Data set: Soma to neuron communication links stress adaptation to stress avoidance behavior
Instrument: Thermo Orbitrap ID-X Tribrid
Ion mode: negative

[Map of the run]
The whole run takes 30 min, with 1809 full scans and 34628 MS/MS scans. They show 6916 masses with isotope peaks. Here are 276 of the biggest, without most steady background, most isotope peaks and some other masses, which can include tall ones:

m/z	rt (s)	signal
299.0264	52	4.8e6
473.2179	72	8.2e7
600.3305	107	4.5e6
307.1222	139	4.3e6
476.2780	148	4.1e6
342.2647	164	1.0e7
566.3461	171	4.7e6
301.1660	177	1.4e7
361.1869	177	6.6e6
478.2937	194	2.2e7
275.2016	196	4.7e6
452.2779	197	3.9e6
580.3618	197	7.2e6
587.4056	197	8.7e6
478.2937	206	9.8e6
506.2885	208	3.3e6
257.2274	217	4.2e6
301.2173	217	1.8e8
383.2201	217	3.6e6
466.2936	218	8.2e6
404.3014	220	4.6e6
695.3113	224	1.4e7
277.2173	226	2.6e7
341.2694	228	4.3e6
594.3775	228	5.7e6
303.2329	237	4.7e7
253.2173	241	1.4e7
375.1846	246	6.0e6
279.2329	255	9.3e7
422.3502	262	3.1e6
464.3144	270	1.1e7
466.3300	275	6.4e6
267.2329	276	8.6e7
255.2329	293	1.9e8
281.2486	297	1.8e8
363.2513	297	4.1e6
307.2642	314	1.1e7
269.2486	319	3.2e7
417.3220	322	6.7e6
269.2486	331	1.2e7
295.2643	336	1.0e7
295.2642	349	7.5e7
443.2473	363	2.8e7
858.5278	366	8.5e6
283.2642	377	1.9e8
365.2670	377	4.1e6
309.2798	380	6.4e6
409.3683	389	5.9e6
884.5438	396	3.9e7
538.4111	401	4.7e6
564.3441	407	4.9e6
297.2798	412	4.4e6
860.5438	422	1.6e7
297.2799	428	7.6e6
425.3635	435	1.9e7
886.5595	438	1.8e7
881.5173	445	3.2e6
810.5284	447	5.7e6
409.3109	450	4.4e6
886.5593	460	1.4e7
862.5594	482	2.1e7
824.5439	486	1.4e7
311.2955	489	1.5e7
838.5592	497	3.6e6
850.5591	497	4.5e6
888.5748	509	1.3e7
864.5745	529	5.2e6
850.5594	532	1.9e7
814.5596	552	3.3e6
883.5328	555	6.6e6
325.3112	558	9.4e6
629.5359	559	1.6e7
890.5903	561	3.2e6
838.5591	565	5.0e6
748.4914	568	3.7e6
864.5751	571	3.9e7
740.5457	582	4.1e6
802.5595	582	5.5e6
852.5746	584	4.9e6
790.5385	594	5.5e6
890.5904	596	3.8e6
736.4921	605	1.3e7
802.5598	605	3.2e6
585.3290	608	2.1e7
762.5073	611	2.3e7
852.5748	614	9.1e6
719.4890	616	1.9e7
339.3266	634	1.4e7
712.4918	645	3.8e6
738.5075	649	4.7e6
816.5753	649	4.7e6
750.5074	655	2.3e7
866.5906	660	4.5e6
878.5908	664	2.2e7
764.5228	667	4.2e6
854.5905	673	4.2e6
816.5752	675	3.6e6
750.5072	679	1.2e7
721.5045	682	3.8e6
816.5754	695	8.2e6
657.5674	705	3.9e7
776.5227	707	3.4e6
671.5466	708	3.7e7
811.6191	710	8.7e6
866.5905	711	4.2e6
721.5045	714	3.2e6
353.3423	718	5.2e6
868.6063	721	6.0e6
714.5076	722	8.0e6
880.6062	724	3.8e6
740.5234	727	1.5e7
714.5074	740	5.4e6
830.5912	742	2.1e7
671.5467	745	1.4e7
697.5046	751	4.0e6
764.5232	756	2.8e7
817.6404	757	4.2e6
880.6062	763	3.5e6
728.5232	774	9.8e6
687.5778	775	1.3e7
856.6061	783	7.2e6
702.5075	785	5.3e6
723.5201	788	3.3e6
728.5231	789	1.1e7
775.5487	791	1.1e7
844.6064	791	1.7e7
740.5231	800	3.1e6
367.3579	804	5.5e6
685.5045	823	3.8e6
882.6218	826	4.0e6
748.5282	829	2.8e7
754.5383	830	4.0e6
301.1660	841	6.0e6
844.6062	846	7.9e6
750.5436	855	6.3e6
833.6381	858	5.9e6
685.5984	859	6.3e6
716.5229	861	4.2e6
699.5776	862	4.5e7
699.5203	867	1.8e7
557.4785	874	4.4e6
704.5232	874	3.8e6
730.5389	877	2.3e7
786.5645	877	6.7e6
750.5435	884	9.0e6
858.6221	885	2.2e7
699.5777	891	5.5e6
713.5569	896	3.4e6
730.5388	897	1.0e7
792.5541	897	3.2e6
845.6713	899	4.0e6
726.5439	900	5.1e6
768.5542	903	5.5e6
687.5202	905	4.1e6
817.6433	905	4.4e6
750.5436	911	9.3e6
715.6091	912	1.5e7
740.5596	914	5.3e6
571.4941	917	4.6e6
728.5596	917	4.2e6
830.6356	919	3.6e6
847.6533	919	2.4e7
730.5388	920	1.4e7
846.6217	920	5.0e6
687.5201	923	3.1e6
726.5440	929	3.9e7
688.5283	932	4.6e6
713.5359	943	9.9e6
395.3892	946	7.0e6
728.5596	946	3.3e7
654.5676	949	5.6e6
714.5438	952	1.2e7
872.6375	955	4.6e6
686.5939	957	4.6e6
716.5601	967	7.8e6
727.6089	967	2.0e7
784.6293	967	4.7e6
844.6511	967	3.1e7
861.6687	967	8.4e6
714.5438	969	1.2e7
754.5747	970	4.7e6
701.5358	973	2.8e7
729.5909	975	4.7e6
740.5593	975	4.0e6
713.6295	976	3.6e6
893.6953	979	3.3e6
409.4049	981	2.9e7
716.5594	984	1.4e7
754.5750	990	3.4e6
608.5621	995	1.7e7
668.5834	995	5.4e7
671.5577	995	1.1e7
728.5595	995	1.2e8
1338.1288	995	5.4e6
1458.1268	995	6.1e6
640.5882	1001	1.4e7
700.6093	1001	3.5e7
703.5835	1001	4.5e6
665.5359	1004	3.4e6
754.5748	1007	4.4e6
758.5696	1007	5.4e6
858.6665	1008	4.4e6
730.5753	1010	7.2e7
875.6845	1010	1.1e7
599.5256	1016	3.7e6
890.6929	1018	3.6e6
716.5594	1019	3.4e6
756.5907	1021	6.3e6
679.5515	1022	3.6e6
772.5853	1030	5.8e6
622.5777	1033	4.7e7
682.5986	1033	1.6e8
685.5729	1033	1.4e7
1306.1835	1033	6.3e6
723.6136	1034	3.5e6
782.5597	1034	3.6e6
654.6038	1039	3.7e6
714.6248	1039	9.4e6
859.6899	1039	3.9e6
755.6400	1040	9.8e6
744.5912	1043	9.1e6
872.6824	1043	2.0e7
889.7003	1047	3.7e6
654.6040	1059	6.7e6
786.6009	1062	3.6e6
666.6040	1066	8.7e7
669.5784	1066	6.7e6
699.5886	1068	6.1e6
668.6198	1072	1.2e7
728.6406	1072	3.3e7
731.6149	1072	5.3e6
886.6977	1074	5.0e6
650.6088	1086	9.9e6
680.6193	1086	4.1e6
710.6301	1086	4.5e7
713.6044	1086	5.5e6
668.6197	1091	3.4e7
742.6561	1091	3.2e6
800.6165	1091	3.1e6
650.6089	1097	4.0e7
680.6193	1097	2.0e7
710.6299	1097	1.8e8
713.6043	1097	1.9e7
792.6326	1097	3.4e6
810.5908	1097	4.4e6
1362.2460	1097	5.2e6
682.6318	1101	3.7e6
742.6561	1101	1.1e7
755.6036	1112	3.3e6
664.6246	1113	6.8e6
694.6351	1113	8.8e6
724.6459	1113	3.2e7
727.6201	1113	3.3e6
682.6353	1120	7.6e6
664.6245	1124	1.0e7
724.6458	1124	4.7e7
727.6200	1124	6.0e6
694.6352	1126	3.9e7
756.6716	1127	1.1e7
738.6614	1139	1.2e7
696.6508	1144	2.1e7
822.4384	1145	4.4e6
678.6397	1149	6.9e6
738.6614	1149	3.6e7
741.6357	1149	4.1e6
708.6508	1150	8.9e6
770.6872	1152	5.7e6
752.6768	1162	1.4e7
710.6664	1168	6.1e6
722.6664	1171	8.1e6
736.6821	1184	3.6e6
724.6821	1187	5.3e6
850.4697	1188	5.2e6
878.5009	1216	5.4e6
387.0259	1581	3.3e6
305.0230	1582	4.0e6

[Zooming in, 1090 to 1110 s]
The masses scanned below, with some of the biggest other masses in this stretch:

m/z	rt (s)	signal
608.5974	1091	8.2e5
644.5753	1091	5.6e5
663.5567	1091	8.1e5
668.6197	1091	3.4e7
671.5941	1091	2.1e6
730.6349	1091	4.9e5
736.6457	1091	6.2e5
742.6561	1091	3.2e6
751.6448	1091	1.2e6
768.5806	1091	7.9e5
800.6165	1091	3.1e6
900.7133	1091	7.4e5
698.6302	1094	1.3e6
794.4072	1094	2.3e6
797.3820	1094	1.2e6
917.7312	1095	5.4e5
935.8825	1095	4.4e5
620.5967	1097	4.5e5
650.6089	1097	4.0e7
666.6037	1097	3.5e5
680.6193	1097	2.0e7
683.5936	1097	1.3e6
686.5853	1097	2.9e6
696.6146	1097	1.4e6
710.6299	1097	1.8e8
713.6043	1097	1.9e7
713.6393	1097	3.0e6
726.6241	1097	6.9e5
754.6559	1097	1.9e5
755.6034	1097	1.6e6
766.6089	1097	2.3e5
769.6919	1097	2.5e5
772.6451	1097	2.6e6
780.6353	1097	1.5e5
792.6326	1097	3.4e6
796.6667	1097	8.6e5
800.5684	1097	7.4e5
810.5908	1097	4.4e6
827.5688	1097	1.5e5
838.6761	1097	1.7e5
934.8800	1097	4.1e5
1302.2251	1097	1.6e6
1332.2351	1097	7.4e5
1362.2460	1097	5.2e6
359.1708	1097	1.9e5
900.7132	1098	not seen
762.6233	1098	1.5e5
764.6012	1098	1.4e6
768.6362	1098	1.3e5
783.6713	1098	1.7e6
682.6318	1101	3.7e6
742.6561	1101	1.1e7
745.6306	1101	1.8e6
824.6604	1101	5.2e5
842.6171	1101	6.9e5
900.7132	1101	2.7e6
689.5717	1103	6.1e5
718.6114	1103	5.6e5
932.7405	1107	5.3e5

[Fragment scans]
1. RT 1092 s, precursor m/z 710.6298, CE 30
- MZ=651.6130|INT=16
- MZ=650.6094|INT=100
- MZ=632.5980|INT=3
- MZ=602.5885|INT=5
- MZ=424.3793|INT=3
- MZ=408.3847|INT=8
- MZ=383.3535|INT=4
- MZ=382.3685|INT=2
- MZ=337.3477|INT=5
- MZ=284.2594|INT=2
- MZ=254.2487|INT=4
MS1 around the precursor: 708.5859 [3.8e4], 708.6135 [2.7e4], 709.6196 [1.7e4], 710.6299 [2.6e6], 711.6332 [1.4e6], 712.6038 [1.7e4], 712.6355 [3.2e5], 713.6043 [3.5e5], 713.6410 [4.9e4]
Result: Composition C43H84NO6-; not identified further. Confidence 1.00.
Peak assignments:
  650.6094 C41H80NO4- (loss of C2H4O2)
  602.5885 C40H76NO2-
  408.3847 C26H50NO2-
  337.3477 C23H45O-
  254.2487 C16H32NO-

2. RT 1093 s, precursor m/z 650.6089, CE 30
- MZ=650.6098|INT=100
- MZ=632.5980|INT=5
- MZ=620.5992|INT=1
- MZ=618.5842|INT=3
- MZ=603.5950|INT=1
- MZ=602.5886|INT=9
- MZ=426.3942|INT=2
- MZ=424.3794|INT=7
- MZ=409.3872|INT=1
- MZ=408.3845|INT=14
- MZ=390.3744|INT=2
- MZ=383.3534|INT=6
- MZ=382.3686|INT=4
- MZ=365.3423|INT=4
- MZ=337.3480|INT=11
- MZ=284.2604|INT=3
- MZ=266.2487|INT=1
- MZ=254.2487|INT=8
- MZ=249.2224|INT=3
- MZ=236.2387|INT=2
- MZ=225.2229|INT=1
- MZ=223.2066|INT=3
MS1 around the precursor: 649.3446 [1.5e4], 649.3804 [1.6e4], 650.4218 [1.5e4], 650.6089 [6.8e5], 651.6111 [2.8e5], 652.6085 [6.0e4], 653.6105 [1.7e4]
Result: Comes out with scan 1, and the two masses fit one molecule, C41H81NO4, as [M+CH3COO]- there and [M-H]- here. The ion is then C41H80NO4-.
Peak assignments:
  650.6098 precursor
  632.5980 C41H78NO3- (loss of H2O)
  620.5992 C40H78NO3- (loss of CH2O)
  618.5842 C40H76NO3- (loss of CH4O)
  602.5886 C40H76NO2- (loss of CH4O2)
  426.3942 C26H52NO3-
  424.3794 C26H50NO3-
  408.3845 C26H50NO2-
  390.3744 C26H48NO-
  383.3534 C24H47O3-
  382.3686 C24H48NO2-
  365.3423 C24H45O2-
  337.3480 C23H45O-
  284.2604 C17H34NO2-
  266.2487 C17H32NO-
  254.2487 C16H32NO-
  249.2224 C17H29O-
  236.2387 C16H30N-
  225.2229 C15H29O-
  223.2066 C15H27O-

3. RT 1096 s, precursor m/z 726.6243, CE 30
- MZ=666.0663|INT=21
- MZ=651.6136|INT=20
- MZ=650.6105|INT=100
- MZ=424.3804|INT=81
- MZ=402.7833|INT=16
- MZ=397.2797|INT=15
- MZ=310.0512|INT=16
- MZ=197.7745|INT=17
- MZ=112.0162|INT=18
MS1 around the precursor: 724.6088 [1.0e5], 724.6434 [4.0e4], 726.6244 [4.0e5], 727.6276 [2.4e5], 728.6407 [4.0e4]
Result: Composition C43H84NO7-; not identified further. This ion alone may not settle the call. Confidence 0.96.
Peak assignments:
  650.6105 C41H80NO4- (loss of C2H4O3)
  424.3804 C26H50NO3-
  112.0162 C5H4O3-•

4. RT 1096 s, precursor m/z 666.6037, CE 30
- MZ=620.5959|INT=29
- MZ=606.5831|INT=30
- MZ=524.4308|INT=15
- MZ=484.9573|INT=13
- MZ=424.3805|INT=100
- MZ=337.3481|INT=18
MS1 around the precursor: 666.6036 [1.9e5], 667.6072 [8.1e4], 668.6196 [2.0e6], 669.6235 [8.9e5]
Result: Composition C41H80NO5-; not identified further. Confidence 0.99.
Peak assignments:
  606.5831 C39H76NO3- (loss of C2H4O2)
  524.4308 C31H58NO5-
  424.3805 C26H50NO3-
  337.3481 C23H45O-

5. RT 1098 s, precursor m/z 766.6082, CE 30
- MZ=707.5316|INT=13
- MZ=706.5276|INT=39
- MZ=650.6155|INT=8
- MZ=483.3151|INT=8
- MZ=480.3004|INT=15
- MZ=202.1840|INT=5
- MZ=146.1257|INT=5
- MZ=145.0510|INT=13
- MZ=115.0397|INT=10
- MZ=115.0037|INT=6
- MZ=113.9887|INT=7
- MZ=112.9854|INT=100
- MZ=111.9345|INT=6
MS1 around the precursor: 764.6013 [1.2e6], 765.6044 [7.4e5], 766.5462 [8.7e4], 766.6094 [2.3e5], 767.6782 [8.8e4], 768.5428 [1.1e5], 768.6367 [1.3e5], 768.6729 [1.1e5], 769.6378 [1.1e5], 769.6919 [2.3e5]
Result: No confident formula. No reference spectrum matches.

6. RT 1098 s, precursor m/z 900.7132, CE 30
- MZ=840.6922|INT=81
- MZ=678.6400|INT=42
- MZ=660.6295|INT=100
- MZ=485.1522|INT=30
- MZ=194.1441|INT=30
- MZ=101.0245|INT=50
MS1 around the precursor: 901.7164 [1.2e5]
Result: Likely formula C49H95NO9 ([M+CH3COO]-, ion C51H98NO11-). Confidence 0.93.
Peak assignments:
  840.6922 C49H94NO9- (loss of C2H4O2)
  678.6400 C43H84NO4-
  660.6295 C43H82NO3-
  101.0245 C4H5O3-

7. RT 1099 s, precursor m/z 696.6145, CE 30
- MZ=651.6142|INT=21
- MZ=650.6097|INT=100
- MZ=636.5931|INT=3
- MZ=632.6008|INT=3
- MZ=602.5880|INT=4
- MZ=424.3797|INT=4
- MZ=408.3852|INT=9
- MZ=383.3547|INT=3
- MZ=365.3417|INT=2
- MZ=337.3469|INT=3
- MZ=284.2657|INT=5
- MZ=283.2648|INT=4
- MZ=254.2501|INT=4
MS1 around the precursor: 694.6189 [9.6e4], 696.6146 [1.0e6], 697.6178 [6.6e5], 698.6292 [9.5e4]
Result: Appears at about the same time as scan 1, and together they fit one molecule, C41H81NO4, as [M+CH3COO]- there and [M+HCOO]- here. That would make the ion C42H82NO6-.
Peak assignments:
  650.6097 C41H80NO4- (loss of CH2O2)
  602.5880 C40H76NO2- (loss of C2H6O4)
  408.3852 C26H50NO2-
  283.2648 C18H35O2-

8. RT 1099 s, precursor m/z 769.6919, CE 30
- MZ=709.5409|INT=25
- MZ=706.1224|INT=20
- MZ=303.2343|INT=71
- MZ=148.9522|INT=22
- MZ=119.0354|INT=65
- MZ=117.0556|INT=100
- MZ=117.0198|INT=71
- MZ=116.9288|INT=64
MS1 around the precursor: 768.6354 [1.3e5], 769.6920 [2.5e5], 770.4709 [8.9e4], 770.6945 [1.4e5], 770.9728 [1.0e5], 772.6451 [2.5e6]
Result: No confident formula. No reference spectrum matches.

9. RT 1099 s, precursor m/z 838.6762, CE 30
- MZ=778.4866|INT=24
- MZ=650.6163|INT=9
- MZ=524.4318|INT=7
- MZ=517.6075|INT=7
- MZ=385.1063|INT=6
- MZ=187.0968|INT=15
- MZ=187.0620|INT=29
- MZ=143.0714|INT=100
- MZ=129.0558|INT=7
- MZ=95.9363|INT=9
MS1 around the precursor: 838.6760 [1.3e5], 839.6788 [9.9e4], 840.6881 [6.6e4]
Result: No confident formula. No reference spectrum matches.

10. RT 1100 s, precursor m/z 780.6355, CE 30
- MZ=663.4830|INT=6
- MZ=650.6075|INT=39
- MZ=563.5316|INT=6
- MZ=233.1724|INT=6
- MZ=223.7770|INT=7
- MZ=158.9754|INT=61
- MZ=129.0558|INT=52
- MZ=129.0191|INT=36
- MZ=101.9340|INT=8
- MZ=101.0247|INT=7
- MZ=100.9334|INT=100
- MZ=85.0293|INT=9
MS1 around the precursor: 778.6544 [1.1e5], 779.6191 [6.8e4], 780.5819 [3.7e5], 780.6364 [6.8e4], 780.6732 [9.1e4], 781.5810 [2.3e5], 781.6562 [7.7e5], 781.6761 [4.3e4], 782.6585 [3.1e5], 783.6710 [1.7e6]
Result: No confident formula. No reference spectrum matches. The spectrum may be mixed.

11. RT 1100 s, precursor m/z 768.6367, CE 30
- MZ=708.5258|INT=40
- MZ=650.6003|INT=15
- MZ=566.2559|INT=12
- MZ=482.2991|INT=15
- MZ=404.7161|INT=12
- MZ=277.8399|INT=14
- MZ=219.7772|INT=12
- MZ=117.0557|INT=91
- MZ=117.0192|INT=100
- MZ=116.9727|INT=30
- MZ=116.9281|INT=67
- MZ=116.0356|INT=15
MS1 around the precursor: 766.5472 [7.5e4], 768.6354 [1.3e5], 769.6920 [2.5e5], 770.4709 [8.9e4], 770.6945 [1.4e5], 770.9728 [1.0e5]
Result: Best ion formula, uncertain: C45H86NO8-. A better scan would help confirm this.

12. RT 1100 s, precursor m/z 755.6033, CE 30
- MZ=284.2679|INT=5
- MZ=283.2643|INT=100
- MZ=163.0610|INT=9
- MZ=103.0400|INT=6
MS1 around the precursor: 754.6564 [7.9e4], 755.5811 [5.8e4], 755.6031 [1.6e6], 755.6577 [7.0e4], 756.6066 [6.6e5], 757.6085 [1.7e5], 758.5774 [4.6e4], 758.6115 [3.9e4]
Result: Best ion formula, uncertain: C44H83O9-. A better scan would help confirm this. Confidence 0.69.
Peak assignments:
  283.2643 C18H35O2-
  163.0610 C6H11O5-
  103.0400 C4H7O3-

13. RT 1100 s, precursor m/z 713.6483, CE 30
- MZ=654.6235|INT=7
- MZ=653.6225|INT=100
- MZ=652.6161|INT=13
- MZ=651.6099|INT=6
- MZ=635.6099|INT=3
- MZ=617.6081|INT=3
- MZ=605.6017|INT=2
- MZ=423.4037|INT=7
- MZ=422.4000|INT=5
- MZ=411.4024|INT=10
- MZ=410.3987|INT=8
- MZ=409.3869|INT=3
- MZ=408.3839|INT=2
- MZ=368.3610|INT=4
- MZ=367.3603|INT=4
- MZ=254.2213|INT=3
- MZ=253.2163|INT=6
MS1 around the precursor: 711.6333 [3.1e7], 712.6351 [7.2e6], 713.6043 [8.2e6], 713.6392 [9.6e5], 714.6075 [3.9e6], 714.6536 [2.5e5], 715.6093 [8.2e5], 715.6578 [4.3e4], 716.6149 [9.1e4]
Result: Best ion formula, uncertain: C43H86NO6-. The selected precursor is its M+1 isotope peak.

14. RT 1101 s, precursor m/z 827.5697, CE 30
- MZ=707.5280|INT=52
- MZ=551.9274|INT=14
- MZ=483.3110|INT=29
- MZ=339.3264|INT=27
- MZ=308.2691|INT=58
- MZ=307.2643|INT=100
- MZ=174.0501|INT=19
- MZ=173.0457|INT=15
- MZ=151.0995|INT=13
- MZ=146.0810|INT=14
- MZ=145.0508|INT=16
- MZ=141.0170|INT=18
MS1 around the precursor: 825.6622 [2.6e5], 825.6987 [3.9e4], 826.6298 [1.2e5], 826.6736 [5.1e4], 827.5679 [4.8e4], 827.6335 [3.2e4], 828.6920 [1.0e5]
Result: No confident formula. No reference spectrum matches.

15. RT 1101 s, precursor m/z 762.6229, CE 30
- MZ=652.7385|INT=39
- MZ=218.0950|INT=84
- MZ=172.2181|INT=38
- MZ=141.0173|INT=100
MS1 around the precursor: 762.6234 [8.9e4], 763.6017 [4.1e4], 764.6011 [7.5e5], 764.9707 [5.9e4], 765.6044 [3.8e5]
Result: Elutes with scan 3, and together they fit one molecule, C42H83NO5, as [M+HCOO]- there and [M-H+CH3COONa]- here. So this ion is probably C44H85NNaO7-.
Peak assignments:
  141.0173 C4H6NaO4-

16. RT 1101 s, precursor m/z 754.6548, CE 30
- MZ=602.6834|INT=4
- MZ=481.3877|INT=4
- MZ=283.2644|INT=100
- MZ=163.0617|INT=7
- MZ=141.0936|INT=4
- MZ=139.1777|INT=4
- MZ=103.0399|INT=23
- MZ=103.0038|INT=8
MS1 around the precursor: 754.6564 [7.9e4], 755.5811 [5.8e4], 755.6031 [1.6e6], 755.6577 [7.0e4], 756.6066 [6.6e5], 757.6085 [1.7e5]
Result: Candidate ion formulas, none certain: C45H88NO7- 0.82. Top candidate: [M+CH3COO]- of C43H85NO5. Under C45H88NO7-: assigned ions: 283.2644 C18H35O2-, 163.0617 C6H11O5-, 103.0399 C4H7O3-, 103.0038 C3H3O4-. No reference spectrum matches.

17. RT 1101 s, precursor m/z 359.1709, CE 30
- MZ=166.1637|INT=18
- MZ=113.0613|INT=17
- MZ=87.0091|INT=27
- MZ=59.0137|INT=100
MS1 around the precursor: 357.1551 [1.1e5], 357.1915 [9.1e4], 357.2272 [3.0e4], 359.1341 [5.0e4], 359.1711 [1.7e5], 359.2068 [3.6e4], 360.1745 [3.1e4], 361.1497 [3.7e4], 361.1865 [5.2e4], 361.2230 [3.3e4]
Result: Composition C17H27O8-; not identified further. Confidence 0.94.
Peak assignments:
  113.0613 C6H9O2-
  87.0091 C3H3O3-
  59.0137 C2H3O2-

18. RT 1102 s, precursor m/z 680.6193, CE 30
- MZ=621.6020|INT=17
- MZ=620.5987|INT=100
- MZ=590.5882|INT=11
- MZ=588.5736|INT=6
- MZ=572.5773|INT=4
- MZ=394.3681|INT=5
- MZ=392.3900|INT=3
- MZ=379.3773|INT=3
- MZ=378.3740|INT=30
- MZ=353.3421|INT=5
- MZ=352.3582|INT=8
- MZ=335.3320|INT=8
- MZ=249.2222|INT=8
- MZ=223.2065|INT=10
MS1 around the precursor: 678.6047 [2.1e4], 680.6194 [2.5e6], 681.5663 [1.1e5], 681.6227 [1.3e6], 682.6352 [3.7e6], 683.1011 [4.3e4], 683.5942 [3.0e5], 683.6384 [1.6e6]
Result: Elutes with scan 3, and together they fit one molecule, C42H83NO5, as [M+HCOO]- there and [M-H]- here. So this ion is probably C42H82NO5-.
Peak assignments:
  620.5987 C40H78NO3- (loss of C2H4O2)
  590.5882 C39H76NO2- (loss of C3H6O3)
  588.5736 C39H74NO2- (loss of C3H8O3)
  572.5773 C39H74NO-
  394.3681 C25H48NO2-
  378.3740 C25H48NO-
  353.3421 C23H45O2-
  352.3582 C23H46NO-
  335.3320 C23H43O-
  249.2222 C17H29O-
  223.2065 C15H27O-

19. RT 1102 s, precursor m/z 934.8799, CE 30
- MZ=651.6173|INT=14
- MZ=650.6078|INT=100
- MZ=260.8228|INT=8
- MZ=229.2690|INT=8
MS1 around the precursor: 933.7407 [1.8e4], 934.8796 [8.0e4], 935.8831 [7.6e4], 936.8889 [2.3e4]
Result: Composition C59H116NO6-; not identified further. Confidence 0.95.
Peak assignments:
  650.6078 C41H80NO4-
Structure candidates for C59H117NO6 [M-H]-, most likely first:
  CCCCCCCCCCCCCCCCCC(=O)OCCCCCCCCCCCCCCCCCCCCCCC(=O)NC(CO)C(O)C(O)CCCCCCCCCCCCCC: 18%
  not listed: 82%

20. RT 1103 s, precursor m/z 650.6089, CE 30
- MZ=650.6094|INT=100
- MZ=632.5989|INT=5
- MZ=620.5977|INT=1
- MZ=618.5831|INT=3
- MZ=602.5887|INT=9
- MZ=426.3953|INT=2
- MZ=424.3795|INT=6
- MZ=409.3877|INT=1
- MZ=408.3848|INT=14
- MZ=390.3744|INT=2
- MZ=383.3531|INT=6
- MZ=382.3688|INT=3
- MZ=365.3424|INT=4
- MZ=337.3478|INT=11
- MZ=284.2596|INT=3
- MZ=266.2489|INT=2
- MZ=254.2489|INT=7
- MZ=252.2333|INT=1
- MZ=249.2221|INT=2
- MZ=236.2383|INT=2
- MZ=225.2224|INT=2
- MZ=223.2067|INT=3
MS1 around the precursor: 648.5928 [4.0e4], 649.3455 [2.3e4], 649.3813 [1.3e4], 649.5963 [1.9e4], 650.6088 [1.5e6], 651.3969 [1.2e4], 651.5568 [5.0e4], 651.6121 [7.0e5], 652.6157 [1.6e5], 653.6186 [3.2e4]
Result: Appears at about the same time as scan 1, and the two masses fit one molecule, C41H81NO4, as [M+CH3COO]- there and [M-H]- here. So this ion is probably C41H80NO4-.
Peak assignments:
  650.6094 precursor
  632.5989 C41H78NO3- (loss of H2O)
  620.5977 C40H78NO3- (loss of CH2O)
  618.5831 C40H76NO3- (loss of CH4O)
  602.5887 C40H76NO2- (loss of CH4O2)
  426.3953 C26H52NO3-
  424.3795 C26H50NO3-
  408.3848 C26H50NO2-
  390.3744 C26H48NO-
  383.3531 C24H47O3-
  382.3688 C24H48NO2-
  365.3424 C24H45O2-
  337.3478 C23H45O-
  284.2596 C17H34NO2-
  266.2489 C17H32NO-
  254.2489 C16H32NO-
  252.2333 C16H30NO-
  249.2221 C17H29O-
  236.2383 C16H30N-
  225.2224 C15H29O-
  223.2067 C15H27O-

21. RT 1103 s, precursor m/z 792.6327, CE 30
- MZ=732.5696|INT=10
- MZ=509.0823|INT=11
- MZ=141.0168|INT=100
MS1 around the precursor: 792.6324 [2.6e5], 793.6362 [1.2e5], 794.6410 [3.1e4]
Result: Best ion formula, uncertain: C45H87NNaO8-. This ion alone may not settle the call. Confidence 0.66.
Peak assignments:
  141.0168 C4H6NaO4-

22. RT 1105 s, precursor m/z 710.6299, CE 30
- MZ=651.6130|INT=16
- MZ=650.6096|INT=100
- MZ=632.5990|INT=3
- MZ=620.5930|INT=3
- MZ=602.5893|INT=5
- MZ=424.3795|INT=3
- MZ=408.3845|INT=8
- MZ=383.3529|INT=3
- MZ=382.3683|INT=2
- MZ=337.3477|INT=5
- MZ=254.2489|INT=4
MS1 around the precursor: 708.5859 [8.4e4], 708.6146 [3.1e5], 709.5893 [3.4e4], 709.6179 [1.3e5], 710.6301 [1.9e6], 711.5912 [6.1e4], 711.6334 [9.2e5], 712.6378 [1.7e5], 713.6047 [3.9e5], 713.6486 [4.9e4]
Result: Composition C43H84NO6-; not identified further. Confidence 1.00.
Peak assignments:
  650.6096 C41H80NO4- (loss of C2H4O2)
  602.5893 C40H76NO2-
  408.3845 C26H50NO2-
  337.3477 C23H45O-
  254.2489 C16H32NO-

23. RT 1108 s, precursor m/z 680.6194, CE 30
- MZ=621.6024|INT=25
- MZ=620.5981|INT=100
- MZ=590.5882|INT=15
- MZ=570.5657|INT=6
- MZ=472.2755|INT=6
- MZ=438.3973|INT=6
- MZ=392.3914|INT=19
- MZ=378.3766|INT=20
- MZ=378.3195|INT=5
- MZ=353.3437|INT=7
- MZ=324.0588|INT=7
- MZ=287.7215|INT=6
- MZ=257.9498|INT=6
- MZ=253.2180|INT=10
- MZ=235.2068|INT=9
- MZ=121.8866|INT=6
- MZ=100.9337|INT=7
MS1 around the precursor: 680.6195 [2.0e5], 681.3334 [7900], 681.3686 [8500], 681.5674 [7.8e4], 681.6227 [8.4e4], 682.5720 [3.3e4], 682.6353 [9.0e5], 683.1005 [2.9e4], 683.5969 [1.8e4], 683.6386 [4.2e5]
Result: Appears at about the same time as scan 3, and the two masses fit one molecule, C42H83NO5, as [M+HCOO]- there and [M-H]- here. From this scan alone: [M+CH3COO]- of Cer 40:1;O2, C40H79NO3. Confidence 0.91.
Peak assignments:
  620.5981 C40H78NO3- (loss of C2H4O2)
  590.5882 C39H76NO2- (loss of C3H6O3)
  253.2180 C16H29O2-
  235.2068 C16H27O-

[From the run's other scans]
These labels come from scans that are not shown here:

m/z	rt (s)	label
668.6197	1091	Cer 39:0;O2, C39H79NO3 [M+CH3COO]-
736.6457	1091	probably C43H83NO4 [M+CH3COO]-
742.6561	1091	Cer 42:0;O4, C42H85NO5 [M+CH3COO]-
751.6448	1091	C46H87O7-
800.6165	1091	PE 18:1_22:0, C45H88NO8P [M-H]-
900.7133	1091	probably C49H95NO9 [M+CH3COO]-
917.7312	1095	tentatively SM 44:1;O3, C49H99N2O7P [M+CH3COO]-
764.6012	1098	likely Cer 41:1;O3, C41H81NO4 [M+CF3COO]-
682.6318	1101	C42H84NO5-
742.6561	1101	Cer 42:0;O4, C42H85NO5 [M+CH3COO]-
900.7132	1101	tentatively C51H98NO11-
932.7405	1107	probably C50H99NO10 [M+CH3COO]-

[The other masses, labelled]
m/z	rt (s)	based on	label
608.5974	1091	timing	probably [M-H]- of the molecule that gives 668.6197 (Cer 39:0;O2)
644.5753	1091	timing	probably [M+Cl]- of the molecule that gives 668.6197 (Cer 39:0;O2)
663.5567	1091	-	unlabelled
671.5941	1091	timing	probably [M+NO3]- of the molecule that gives 668.6197 (Cer 39:0;O2)
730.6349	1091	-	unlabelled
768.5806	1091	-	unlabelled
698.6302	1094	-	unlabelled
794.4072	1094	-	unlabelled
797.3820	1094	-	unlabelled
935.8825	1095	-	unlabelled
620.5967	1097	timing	probably [M-H]- of the molecule that gives 680.6193 (Cer 40:1;O2)
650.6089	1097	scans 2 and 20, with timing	probably [M-H]- of the molecule that gives 764.6012 (likely Cer 41:1;O3)
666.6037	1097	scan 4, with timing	probably [M+HCOO]- of the molecule that gives 680.6193 (Cer 40:1;O2)
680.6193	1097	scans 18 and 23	Cer 40:1;O2, C40H79NO3 [M+CH3COO]-
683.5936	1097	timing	probably [M+NO3]- of the molecule that gives 680.6193 (Cer 40:1;O2)
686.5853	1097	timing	probably [M+Cl]- of the molecule that gives 764.6012 (likely Cer 41:1;O3)
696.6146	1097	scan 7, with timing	probably [M+HCOO]- of the molecule that gives 764.6012 (likely Cer 41:1;O3)
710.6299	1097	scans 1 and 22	C43H84NO6-
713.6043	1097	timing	probably [M+NO3]- of the molecule that gives 764.6012 (likely Cer 41:1;O3)
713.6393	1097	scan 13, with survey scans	probably an isotope peak of 710.6299
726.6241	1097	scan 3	probably C43H84NO7-, which with 762.6233 and 1362.2460 fits [M+HCOO]- of C42H83NO5
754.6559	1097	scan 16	unlabelled
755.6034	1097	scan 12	tentatively C44H83O9-
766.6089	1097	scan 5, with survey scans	probably an isotope peak of 764.6012
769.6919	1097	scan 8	unlabelled
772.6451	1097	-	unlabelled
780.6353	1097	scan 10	unlabelled
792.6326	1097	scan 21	tentatively C45H87NNaO8-
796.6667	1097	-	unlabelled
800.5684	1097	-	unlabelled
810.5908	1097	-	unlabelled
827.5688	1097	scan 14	unlabelled
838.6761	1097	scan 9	unlabelled
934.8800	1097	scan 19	C59H116NO6-
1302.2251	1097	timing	probably [2M-H]- of the molecule that gives 764.6012 (likely Cer 41:1;O3)
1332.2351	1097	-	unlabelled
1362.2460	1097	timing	probably [2M-H]- of the molecule that gives 726.6241 (C42H83NO5)
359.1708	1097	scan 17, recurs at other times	C17H27O8- (perhaps background, or a peak's tail)
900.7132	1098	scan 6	probably C49H95NO9 [M+CH3COO]- (not in the survey scan, so doubtful)
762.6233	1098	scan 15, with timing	probably [M-H+CH3COONa]- of the molecule that gives 726.6241 (C42H83NO5)
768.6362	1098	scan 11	tentatively C45H86NO8-
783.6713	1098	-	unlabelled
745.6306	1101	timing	probably [M+NO3]- of the molecule that gives 742.6561 (Cer 42:0;O4)
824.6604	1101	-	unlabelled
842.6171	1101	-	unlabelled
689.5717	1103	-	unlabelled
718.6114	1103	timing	probably [M+Cl]- of the molecule that gives 742.6561 (Cer 42:0;O4)

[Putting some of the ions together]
- At 1091 s, 4 masses probably come from one molecule, Cer 39:0;O2 (C39H79NO3): 668.6197 [M+CH3COO]-, 608.5974 [M-H]-, 644.5753 [M+Cl]- and 671.5941 [M+NO3]-.
- At 1097 s, 4 masses probably come from one molecule, Cer 40:1;O2 (C40H79NO3): 680.6193 [M+CH3COO]-, 620.5967 [M-H]-, 666.6037 [M+HCOO]- and 683.5936 [M+NO3]-.
- At 1097 s, 3 masses probably come from one molecule, C42H83NO5: 726.6241 [M+HCOO]-, 762.6233 [M-H+CH3COONa]- and 1362.2460 [2M-H]-.
- At 1098 s, 6 masses probably come from one molecule, likely Cer 41:1;O3 (C41H81NO4): 764.6012 [M+CF3COO]-, 650.6089 [M-H]-, 696.6146 [M+HCOO]-, 686.5853 [M+Cl]-, 713.6043 [M+NO3]- and 1302.2251 [2M-H]-.
- At 1101 s, 3 masses probably come from one molecule, Cer 42:0;O4 (C42H85NO5): 742.6561 [M+CH3COO]-, 718.6114 [M+Cl]- and 745.6306 [M+NO3]-.